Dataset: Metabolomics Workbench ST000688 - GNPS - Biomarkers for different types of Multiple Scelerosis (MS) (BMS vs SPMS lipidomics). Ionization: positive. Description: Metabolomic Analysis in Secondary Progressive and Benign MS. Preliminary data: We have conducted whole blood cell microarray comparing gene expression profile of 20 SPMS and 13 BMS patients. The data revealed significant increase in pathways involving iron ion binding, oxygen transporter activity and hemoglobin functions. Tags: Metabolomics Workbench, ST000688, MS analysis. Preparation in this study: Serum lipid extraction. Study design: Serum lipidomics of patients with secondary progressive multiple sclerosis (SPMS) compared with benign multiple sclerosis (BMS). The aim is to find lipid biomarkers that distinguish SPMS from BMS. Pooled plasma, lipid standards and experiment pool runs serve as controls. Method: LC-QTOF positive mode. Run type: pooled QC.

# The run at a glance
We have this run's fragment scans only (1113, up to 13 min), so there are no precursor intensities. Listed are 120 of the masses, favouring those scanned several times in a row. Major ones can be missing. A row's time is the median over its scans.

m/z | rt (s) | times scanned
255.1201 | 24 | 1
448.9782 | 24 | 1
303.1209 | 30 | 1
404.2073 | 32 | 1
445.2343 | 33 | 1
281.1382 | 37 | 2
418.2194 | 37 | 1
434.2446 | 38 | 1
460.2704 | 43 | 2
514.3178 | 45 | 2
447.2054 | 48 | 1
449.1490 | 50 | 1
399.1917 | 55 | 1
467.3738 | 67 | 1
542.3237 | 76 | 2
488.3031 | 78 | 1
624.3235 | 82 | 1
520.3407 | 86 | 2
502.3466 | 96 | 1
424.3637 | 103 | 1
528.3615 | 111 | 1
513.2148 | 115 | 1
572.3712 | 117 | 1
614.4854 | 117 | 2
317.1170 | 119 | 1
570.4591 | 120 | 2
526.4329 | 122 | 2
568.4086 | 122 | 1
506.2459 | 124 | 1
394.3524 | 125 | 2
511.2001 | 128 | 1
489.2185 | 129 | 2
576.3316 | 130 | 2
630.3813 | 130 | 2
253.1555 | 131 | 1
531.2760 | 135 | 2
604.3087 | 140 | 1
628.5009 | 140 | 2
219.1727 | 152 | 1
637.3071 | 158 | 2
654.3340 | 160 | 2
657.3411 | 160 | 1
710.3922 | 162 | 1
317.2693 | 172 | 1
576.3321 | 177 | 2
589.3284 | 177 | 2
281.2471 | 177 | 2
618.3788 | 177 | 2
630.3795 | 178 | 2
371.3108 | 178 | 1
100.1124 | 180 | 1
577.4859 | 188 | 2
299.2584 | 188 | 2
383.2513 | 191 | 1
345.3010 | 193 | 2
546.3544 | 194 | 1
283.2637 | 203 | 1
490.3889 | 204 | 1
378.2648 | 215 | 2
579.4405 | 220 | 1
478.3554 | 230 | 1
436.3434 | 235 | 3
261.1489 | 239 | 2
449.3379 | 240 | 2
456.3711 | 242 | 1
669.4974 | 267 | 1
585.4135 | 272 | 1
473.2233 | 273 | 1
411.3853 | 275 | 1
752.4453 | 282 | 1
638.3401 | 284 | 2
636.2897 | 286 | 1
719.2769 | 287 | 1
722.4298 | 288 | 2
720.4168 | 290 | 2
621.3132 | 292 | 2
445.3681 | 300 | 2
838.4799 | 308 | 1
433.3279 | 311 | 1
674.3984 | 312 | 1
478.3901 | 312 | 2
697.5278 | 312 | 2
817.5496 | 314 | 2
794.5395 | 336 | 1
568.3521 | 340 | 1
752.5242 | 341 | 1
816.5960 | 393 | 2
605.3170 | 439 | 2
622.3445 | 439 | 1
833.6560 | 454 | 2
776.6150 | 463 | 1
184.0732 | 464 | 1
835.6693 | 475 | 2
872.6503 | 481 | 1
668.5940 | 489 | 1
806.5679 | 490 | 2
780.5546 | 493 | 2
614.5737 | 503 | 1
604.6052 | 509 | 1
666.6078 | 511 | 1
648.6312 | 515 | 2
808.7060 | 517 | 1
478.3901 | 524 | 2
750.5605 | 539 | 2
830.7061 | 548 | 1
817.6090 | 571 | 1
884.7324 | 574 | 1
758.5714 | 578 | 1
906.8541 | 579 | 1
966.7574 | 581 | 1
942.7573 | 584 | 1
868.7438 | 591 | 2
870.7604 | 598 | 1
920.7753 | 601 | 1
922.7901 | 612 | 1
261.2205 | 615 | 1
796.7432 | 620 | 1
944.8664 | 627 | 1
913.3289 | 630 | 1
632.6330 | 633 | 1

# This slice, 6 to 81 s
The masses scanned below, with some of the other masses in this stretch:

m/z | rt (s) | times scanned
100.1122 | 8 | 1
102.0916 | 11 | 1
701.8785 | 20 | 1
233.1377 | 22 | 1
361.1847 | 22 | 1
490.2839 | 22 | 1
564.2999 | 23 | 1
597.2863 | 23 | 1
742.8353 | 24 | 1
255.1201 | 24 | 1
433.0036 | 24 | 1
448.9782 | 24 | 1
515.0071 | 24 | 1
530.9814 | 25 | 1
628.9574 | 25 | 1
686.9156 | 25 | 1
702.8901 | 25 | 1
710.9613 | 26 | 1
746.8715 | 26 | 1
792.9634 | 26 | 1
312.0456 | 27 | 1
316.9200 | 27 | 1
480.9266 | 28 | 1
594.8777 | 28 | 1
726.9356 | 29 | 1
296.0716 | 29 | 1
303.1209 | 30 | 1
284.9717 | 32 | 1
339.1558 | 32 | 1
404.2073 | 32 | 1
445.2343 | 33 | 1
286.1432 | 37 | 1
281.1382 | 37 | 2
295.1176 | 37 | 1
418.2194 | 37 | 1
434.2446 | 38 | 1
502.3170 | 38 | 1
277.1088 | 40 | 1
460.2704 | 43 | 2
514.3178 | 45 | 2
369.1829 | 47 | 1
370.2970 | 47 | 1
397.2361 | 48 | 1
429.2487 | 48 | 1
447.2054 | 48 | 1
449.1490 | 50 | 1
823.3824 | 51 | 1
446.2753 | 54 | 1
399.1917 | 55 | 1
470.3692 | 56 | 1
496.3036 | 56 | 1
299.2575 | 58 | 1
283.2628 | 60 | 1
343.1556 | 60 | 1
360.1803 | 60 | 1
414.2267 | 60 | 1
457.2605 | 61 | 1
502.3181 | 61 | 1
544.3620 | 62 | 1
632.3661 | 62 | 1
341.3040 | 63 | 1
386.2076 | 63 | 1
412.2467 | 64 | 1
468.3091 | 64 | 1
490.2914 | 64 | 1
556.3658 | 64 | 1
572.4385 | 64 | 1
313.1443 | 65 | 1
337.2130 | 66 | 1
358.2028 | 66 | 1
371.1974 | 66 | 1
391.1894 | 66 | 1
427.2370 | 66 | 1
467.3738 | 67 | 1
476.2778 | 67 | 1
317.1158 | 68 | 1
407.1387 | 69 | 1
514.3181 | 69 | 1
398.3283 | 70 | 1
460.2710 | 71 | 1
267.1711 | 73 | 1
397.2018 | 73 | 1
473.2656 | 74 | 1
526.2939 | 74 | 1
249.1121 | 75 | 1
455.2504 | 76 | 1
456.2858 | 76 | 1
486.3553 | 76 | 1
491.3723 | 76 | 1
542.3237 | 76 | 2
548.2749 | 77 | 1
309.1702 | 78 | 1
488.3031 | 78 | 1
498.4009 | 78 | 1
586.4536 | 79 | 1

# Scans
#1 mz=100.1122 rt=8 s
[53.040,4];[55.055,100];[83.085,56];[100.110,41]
Composition C6H14N+; not identified further. Estimated probability 1.00.
Annotated peaks: 55.055 C4H7+; 83.085 C6H11+

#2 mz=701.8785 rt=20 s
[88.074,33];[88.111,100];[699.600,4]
Fragments with one fitting formula: 88.111 C5H14N+, 88.074 C4H10NO+.

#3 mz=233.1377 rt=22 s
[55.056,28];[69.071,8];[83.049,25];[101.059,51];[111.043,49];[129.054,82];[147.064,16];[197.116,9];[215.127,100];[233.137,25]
C11H21O5+; most likely C11H20O5 as [M+H]+. No structure assigned. Estimated probability 0.99.
Candidates for C11H20O5 [M+H]+, with the chance of each: neopentyl glycol adipate, CC(C)(CO)COC(=O)CCCCC(=O)O, p=0.50; 6-(3-hydroxypentoxy)-6-oxohexanoic acid, CCC(O)CCOC(=O)CCCCC(=O)O, p=0.04; not listed, p=0.46
Annotated peaks: 55.056 C4H7+; 69.071 C5H9+; 83.049 C5H7O+; 101.059 C5H9O2+; 111.043 C6H7O2+; 129.054 C6H9O3+; 147.064 C6H11O4+; 197.116 C11H17O3+; 215.127 C11H19O4+; 233.137 C11H21O5+ precursor

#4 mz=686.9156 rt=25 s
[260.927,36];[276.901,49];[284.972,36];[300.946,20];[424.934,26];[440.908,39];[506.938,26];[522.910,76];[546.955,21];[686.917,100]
Likely inorganic or metal-containing ion. Estimated probability 0.80.

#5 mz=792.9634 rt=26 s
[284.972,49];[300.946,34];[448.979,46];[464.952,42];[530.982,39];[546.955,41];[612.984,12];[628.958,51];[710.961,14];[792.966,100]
Likely salt cluster ion: C16H27O20PNa8K+. Estimated probability 0.93.

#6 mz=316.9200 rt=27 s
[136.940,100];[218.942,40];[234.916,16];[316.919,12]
Likely salt cluster ion: C4H9O8PNaK2+. Estimated probability 0.97.

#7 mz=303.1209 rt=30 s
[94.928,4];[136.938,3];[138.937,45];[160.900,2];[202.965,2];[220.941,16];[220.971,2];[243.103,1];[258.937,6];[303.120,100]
Composition C15H20NaO5+; not identified further. Another ion of the same compound would help confirm this.

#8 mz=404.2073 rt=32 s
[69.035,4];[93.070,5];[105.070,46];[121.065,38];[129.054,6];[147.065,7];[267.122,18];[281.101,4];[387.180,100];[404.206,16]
C22H30NO6+; most likely C22H26O6 as [M+NH4]+. No structure assigned. Estimated probability 0.99.
Candidates for C22H26O6 [M+NH4]+, with the chance of each: Cc1ccc(C2OC3COC(c4ccc(C)cc4)OC3C(C(O)CO)O2)cc1, p=0.47; Cc1cccc(C2OC3COC(c4cccc(C)c4)OC3C(C(O)CO)O2)c1, p=0.06; Cc1ccccc1C1OC2COC(c3ccccc3C)OC2C(C(O)CO)O1, p=0.05; Cc1ccc(C2OCC(C3OC(c4ccc(C)cc4)OC3C(O)CO)O2)cc1, p=0.04; not listed, p=0.38
Annotated peaks: 93.070 C7H9+; 105.070 C8H9+; 121.065 C8H9O+; 129.054 C6H9O3+; 147.065 C6H11O4+; 267.122 C14H19O5+; 387.180 C22H27O6+; 404.206 C22H30NO6+ precursor

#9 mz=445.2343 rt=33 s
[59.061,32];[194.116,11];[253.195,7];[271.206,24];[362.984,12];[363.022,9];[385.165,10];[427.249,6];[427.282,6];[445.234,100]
Composition C24H33N2O6+; not identified further. Another ion of the same compound would help confirm this. Estimated probability 0.95.
Annotated peaks: 59.061 C2H7N2+; 194.116 C11H16NO2+; 253.195 C19H25+; 271.206 C19H27O+; 385.165 C22H25O6+; 445.234 C24H33N2O6+ precursor

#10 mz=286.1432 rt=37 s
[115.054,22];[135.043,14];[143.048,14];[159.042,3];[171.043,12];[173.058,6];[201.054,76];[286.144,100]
Putatively Piperine (C17H19NO3, [M+H]+): O=C(C=CC=Cc1ccc2c(c1)OCO2)N1CCCCC1.
Annotated peaks: 115.054 C9H7+; 135.043 C8H7O2+; 143.048 C10H7O+; 171.043 C11H7O2+; 173.058 C11H9O2+ (*C=CC=Cc1ccc2c(c1)OCO2); 201.054 C12H9O3+ (*C(=O)C=CC=Cc1ccc2c(c1)OCO2); 286.144 C17H20NO3+ precursor

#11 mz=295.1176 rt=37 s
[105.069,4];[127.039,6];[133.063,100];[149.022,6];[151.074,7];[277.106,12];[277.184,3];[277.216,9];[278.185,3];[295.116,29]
Composition C15H19O6+; not identified further. Estimated probability 1.00.
Annotated peaks: 127.039 C6H7O3+; 133.063 C9H9O+; 149.022 C8H5O3+; 151.074 C9H11O2+; 277.106 C15H17O5+; 295.116 C15H19O6+ precursor

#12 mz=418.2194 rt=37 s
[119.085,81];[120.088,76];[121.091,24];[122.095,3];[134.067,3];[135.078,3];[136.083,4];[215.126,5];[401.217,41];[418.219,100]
Tentative formulas, best first: C18H32N3O8+, score 0.09.

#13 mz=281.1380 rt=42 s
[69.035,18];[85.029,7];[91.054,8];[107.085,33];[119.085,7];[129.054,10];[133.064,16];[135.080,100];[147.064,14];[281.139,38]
Composition C15H21O5+; not identified further. Estimated probability 0.99.
Annotated peaks: 69.035 C4H5O+; 85.029 C4H5O2+; 91.054 C7H7+; 107.085 C8H11+; 119.085 C9H11+; 129.054 C6H9O3+; 133.064 C9H9O+; 135.080 C9H11O+; 147.064 C6H11O4+; 281.139 C15H21O5+ precursor

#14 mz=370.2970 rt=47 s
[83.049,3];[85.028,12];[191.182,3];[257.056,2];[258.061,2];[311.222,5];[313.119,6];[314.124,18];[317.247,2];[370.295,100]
[M+H]+ of CAR 14:1, C21H39NO4 (rule-based lipid annotation).
Annotated peaks: 83.049 C5H7O+; 85.028 C4H5O2+; 311.222 C18H31O4+; 317.247 C21H33O2+; 370.295 C21H40NO4+ precursor

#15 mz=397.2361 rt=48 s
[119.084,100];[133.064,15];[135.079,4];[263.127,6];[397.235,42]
Tentative formulas, best first: C20H33N2O6+, score 0.08.

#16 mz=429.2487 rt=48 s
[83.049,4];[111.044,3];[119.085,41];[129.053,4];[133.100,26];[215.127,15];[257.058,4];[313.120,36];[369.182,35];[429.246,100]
Tentative composition C22H37O8+. Another ion of the same compound would help confirm this. Estimated probability 0.65.
Annotated peaks: 83.049 C5H7O+; 111.044 C6H7O2+; 119.085 C9H11+; 129.053 C6H9O3+; 133.100 C10H13+; 215.127 C11H19O4+; 429.246 C22H37O8+ precursor

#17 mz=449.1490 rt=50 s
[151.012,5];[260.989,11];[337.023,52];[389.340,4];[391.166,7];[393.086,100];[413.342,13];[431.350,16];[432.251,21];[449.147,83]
Tentative formulas, best first: C21H26N2O7P+, score 0.11. Neutral losses: C4H8 to 393.086.

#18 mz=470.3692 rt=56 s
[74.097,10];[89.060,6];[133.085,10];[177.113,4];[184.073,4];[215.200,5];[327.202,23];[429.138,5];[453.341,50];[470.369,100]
Composition C23H52NO8+; not identified further. Estimated probability 0.98.
Annotated peaks: 89.060 C4H9O2+; 133.085 C6H13O3+; 215.200 C13H27O2+; 327.202 C14H31O8+; 453.341 C23H49O8+; 470.369 C23H52NO8+ precursor

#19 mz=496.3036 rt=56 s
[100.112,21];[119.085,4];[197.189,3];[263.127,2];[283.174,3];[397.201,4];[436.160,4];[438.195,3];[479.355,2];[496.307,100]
Tentative formulas, best first: C23H47NO8P+, score 0.14. Fragments with one fitting formula: 100.112 C6H14N+.

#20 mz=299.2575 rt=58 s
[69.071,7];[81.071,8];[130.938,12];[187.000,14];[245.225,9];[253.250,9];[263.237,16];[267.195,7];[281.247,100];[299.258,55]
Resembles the [M+H]+ spectrum of FA 18:2;O (m/z 297.2424); the precursor differs by +H2. Formula C18H34O3, [M+H]+. Treat the relationship as a lead only.
Annotated peaks: 81.071 C6H9+; 245.225 C18H29+; 253.250 C17H33O+; 263.237 C18H31O+; 281.247 C18H33O2+; 299.258 C18H35O3+ precursor

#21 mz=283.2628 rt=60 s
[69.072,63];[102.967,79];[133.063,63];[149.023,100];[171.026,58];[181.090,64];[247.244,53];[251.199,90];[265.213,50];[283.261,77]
Tentative composition C18H35O2+. May be an in-source fragment.

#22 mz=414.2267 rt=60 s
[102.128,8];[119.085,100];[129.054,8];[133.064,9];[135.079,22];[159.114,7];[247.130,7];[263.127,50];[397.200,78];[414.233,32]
Composition C24H32NO5+; not identified further. Estimated probability 0.99.
Annotated peaks: 119.085 C9H11+; 129.054 C6H9O3+; 133.064 C9H9O+; 135.079 C9H11O+; 263.127 C15H19O4+; 397.200 C24H29O5+

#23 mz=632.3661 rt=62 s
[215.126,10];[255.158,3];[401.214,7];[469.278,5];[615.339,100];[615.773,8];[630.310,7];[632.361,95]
C31H54NO12+; most likely C31H50O12 as [M+NH4]+. No structure assigned. Estimated probability 0.94.
Annotated peaks: 215.126 C11H19O4+; 401.214 C20H33O8+; 469.278 C25H41O8+; 615.339 C31H51O12+; 632.361 C31H54NO12+ precursor

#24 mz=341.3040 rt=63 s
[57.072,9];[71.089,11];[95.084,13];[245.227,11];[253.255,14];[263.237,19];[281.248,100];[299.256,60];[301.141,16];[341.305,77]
C21H41O3+; most likely C21H40O3 as [M+H]+. No structure assigned. Estimated probability 0.73.
Annotated peaks: 245.227 C18H29+; 263.237 C18H31O+; 281.248 C18H33O2+; 299.256 C18H35O3+; 341.305 C21H41O3+ precursor

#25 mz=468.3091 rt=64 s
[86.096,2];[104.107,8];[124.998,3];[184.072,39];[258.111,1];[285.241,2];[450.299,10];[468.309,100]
Lipid: LPC 14:0 (C22H46NO7P, [M+H]+).
Annotated peaks: 86.096 C5H12N+; 104.107 C5H14NO+; 124.998 C2H6O4P+; 184.072 C5H15NO4P+; 285.241 C17H33O3+; 450.299 C22H45NO6P+; 468.309 C22H47NO7P+ precursor

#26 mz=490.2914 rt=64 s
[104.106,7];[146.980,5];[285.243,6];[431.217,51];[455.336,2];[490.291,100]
Appears at about the same time as scan 25, and the two masses fit one molecule, C22H46NO7P, as [M+H]+ there and [M+Na]+ here. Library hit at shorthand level: LPC 14:0 | C22H46NO7P | [M+Na]+.
Annotated peaks: 104.106 C5H14NO+; 285.243 C17H33O3+; 431.217 C19H37NaO7P+; 490.291 C22H46NNaO7P+ precursor

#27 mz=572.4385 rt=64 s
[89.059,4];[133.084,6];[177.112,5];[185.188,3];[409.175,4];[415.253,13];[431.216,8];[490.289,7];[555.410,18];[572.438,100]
C28H62NO10+; most likely C28H58O10 as [M+NH4]+. No structure assigned. Estimated probability 0.94.
Candidates for C28H58O10 [M+NH4]+, with the chance of each: CCCCCCCCCCOCCOCCOCCOCCOCCOCCOCCOCCOCCO, p=0.52; CC(C)CCCCCCCOCCOCCOCCOCCOCCOCCOCCOCCOCCO, p=0.06; not listed, p=0.42
Annotated peaks: 89.059 C4H9O2+; 177.112 C8H17O4+; 185.188 C12H25O+; 415.253 C18H39O10+; 555.410 C28H59O10+; 572.438 C28H62NO10+ precursor

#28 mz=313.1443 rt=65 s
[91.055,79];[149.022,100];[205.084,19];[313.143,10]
Composition C19H21O4+; not identified further. Estimated probability 1.00. Likely class: Benzene and substituted derivatives.
Annotated peaks: 91.055 C7H7+; 149.022 C8H5O3+; 205.084 C12H13O3+; 313.143 C19H21O4+ precursor

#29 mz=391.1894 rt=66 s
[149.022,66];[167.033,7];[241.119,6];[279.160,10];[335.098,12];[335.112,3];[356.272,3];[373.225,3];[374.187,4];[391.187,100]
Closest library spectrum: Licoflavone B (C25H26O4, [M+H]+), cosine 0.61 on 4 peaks; too weak to name it. Tentative formulas, best first: C23H28NaO4+, score 0.10.

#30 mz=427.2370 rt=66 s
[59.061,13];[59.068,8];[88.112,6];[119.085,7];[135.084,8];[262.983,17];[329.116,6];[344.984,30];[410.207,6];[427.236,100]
Neutral losses: NH3 to 410.207. Fragments with one fitting formula: 119.085 C9H11+, 88.112 C5H14N+, 59.061 C2H7N2+.

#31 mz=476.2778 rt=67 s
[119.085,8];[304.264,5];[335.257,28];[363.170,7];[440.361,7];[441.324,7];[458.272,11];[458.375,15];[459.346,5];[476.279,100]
Lipid: LPE 18:3 (C23H42NO7P, [M+H]+).
Annotated peaks: 119.085 C9H11+; 304.264 C20H34NO+; 335.257 C21H35O3+; 363.170 C20H28O4P+; 476.279 C23H43NO7P+ precursor

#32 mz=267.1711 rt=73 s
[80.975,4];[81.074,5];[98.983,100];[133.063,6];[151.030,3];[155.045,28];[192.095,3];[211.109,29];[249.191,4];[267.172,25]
[M+H]+ of C12H27O4P, probably Tributyl phosphate, CCCCOP(=O)(OCCCC)OCCCC. Estimated probability 0.75. Likely class: Organic phosphoric acids and derivatives. This scan alone may not settle the call.
Candidates for C12H27O4P [M+H]+, with the chance of each: Tributyl phosphate, CCCCOP(=O)(OCCCC)OCCCC, p=0.75; not listed, p=0.25
Annotated peaks: 98.983 H4O4P+; 155.045 C4H12O4P+; 211.109 C8H20O4P+ (*OP(=O)(OCCCC)OCCCC); 267.172 C12H28O4P+ precursor

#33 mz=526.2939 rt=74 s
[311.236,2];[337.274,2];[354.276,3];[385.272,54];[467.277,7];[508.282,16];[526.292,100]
Level 3: LPE 22:6 | C27H44NO7P | [M+H]+. Double-bond position and branching are not determined.
Annotated peaks: 385.272 C25H37O3+; 508.282 C27H43NO6P+; 526.292 C27H45NO7P+ precursor

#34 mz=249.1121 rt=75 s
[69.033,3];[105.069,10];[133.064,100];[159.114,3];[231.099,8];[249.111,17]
Composition C14H17O4+; not identified further. Estimated probability 1.00.
Annotated peaks: 105.069 C8H9+; 133.064 C9H9O+; 231.099 C14H15O3+; 249.111 C14H17O4+ precursor

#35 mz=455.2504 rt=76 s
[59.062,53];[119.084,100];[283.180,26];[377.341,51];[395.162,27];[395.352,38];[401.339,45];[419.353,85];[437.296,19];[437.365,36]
Fragments with one fitting formula: 59.062 C2H7N2+.

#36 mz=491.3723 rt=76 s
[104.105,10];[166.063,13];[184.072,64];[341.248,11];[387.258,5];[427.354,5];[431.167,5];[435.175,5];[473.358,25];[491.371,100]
Neutral losses: H2O to 473.358. Fragments with one fitting formula: 104.105 C5H14NO+. Possible markers: 104.105 (choline).

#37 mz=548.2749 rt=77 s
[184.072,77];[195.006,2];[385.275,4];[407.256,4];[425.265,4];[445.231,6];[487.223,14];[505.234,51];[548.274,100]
Comes out with scan 33, and together they fit one molecule, C27H44NO7P, as [M+H]+ there and [M+Na]+ here. That would make the ion C27H44NNaO7P+.
Annotated peaks: 385.275 C25H37O3+; 487.223 C25H37NaO6P+; 505.234 C25H39NaO7P+; 548.274 C27H44NNaO7P+ precursor

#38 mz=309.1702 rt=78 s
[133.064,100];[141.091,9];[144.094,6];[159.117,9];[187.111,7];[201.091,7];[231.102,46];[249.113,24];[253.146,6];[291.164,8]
C17H25O5+; most likely C17H24O5 as [M+H]+. No structure assigned. Estimated probability 0.82.
Annotated peaks: 133.064 C9H9O+; 141.091 C8H13O2+; 159.117 C12H15+; 187.111 C13H15O+; 231.102 C14H15O3+; 249.113 C14H17O4+

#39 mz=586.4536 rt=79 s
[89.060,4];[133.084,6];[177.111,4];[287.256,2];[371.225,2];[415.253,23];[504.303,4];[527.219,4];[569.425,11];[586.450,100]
C29H64NO10+; most likely C29H60O10 as [M+NH4]+. No structure assigned. Estimated probability 0.93.
Candidates for C29H60O10 [M+NH4]+, with the chance of each: CCCCCCCCCCCOCCOCCOCCOCCOCCOCCOCCOCCOCCO, p=0.24; CCCCCCCCCC(C)OCCOCCOCCOCCOCCOCCOCCOCCOCCO (in silico), p=0.05; not listed, p=0.71
Annotated peaks: 89.060 C4H9O2+; 177.111 C8H17O4+; 287.256 C17H35O3+; 371.225 C16H35O9+; 415.253 C18H39O10+; 569.425 C29H61O10+; 586.450 C29H64NO10+ precursor

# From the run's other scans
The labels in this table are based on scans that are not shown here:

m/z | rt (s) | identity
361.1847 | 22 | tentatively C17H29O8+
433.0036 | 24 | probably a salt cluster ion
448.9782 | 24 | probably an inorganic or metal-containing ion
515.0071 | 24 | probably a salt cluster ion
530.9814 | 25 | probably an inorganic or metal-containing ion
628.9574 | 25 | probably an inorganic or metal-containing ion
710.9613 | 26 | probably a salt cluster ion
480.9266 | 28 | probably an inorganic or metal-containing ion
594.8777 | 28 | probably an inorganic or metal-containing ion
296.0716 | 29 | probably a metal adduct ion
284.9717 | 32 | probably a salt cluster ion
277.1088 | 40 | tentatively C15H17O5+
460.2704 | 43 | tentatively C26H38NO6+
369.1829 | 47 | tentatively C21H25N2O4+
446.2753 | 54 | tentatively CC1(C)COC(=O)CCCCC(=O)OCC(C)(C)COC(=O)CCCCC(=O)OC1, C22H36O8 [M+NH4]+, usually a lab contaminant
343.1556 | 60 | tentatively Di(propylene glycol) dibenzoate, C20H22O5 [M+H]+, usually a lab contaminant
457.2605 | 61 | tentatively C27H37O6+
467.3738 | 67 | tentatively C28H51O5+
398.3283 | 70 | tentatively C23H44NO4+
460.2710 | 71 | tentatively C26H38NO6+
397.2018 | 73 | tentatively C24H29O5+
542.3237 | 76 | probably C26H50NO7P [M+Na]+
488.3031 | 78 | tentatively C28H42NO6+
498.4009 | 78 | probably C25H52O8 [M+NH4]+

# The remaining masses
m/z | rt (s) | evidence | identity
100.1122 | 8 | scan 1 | C6H14N+
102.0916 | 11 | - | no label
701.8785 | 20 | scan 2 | no label
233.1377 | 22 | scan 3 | probably C11H20O5 [M+H]+
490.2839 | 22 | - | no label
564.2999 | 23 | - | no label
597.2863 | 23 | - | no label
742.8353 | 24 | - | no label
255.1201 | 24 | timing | probably [M+Na]+ of the molecule that gives 233.1377 (C11H20O5)
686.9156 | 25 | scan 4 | probably an inorganic or metal-containing ion
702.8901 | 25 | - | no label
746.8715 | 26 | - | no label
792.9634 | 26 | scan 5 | probably a salt cluster ion
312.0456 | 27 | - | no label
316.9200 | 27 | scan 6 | probably a salt cluster ion
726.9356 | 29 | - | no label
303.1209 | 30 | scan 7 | probably C15H20NaO5+
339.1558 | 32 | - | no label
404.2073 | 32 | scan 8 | probably C22H26O6 [M+NH4]+
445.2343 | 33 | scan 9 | probably C24H33N2O6+
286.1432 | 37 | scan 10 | putatively Piperine, C17H19NO3 [M+H]+
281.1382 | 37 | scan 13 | C15H21O5+
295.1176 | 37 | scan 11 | C15H19O6+
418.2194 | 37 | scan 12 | no label
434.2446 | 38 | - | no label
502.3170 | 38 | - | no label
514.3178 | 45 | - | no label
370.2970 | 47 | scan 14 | CAR 14:1, C21H39NO4 [M+H]+
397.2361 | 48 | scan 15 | no label
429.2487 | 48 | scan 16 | tentatively C22H37O8+
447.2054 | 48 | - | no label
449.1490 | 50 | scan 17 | no label
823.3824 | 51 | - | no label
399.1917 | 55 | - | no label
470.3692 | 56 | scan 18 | C23H52NO8+
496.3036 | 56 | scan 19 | no label
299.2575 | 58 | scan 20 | probably C18H34O3 [M+H]+
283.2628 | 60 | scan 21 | tentatively C18H35O2+
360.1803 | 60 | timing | probably [M+NH4]+ of the molecule that gives 343.1556 (tentatively Di(propylene glycol) dibenzoate), usually a lab contaminant
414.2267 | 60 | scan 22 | C24H32NO5+
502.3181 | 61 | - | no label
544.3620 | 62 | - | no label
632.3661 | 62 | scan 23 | probably C31H50O12 [M+NH4]+
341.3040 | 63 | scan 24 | probably C21H40O3 [M+H]+
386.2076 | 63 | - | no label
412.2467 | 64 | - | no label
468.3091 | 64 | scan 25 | LPC 14:0, C22H46NO7P [M+H]+
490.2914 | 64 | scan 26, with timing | probably [M+Na]+ of the molecule that gives 468.3091 (LPC 14:0)
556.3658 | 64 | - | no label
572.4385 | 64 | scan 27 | probably C28H58O10 [M+NH4]+
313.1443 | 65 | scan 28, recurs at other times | C19H21O4+ (perhaps background, or a peak's tail)
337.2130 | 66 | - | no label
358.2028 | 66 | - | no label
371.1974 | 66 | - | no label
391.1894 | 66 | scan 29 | no label
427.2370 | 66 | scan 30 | no label
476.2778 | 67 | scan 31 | LPE 18:3, C23H42NO7P [M+H]+
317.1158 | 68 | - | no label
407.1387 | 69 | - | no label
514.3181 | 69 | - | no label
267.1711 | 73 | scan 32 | likely Tributyl phosphate, C12H27O4P [M+H]+, usually a lab contaminant
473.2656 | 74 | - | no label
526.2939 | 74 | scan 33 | LPE 22:6, C27H44NO7P [M+H]+
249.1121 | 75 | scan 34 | C14H17O4+
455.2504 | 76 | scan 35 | no label
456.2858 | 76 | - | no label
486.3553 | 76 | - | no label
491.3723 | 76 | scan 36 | no label
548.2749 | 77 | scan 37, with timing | probably [M+Na]+ of the molecule that gives 526.2939 (LPE 22:6)
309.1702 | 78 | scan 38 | probably C17H24O5 [M+H]+
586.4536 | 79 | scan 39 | probably C29H60O10 [M+NH4]+

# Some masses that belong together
- At 22 s, 2 masses probably come from one molecule, C11H20O5: 233.1377 [M+H]+ and 255.1201 [M+Na]+.
- At 60 s, 2 masses probably come from one molecule, tentatively Di(propylene glycol) dibenzoate (C20H22O5), usually a lab contaminant: 343.1556 [M+H]+ and 360.1803 [M+NH4]+.
- At 64 s, 2 masses probably come from one molecule, LPC 14:0 (C22H46NO7P): 468.3091 [M+H]+ and 490.2914 [M+Na]+.
- At 74 s, 2 masses probably come from one molecule, LPE 22:6 (C27H44NO7P): 526.2939 [M+H]+ and 548.2749 [M+Na]+.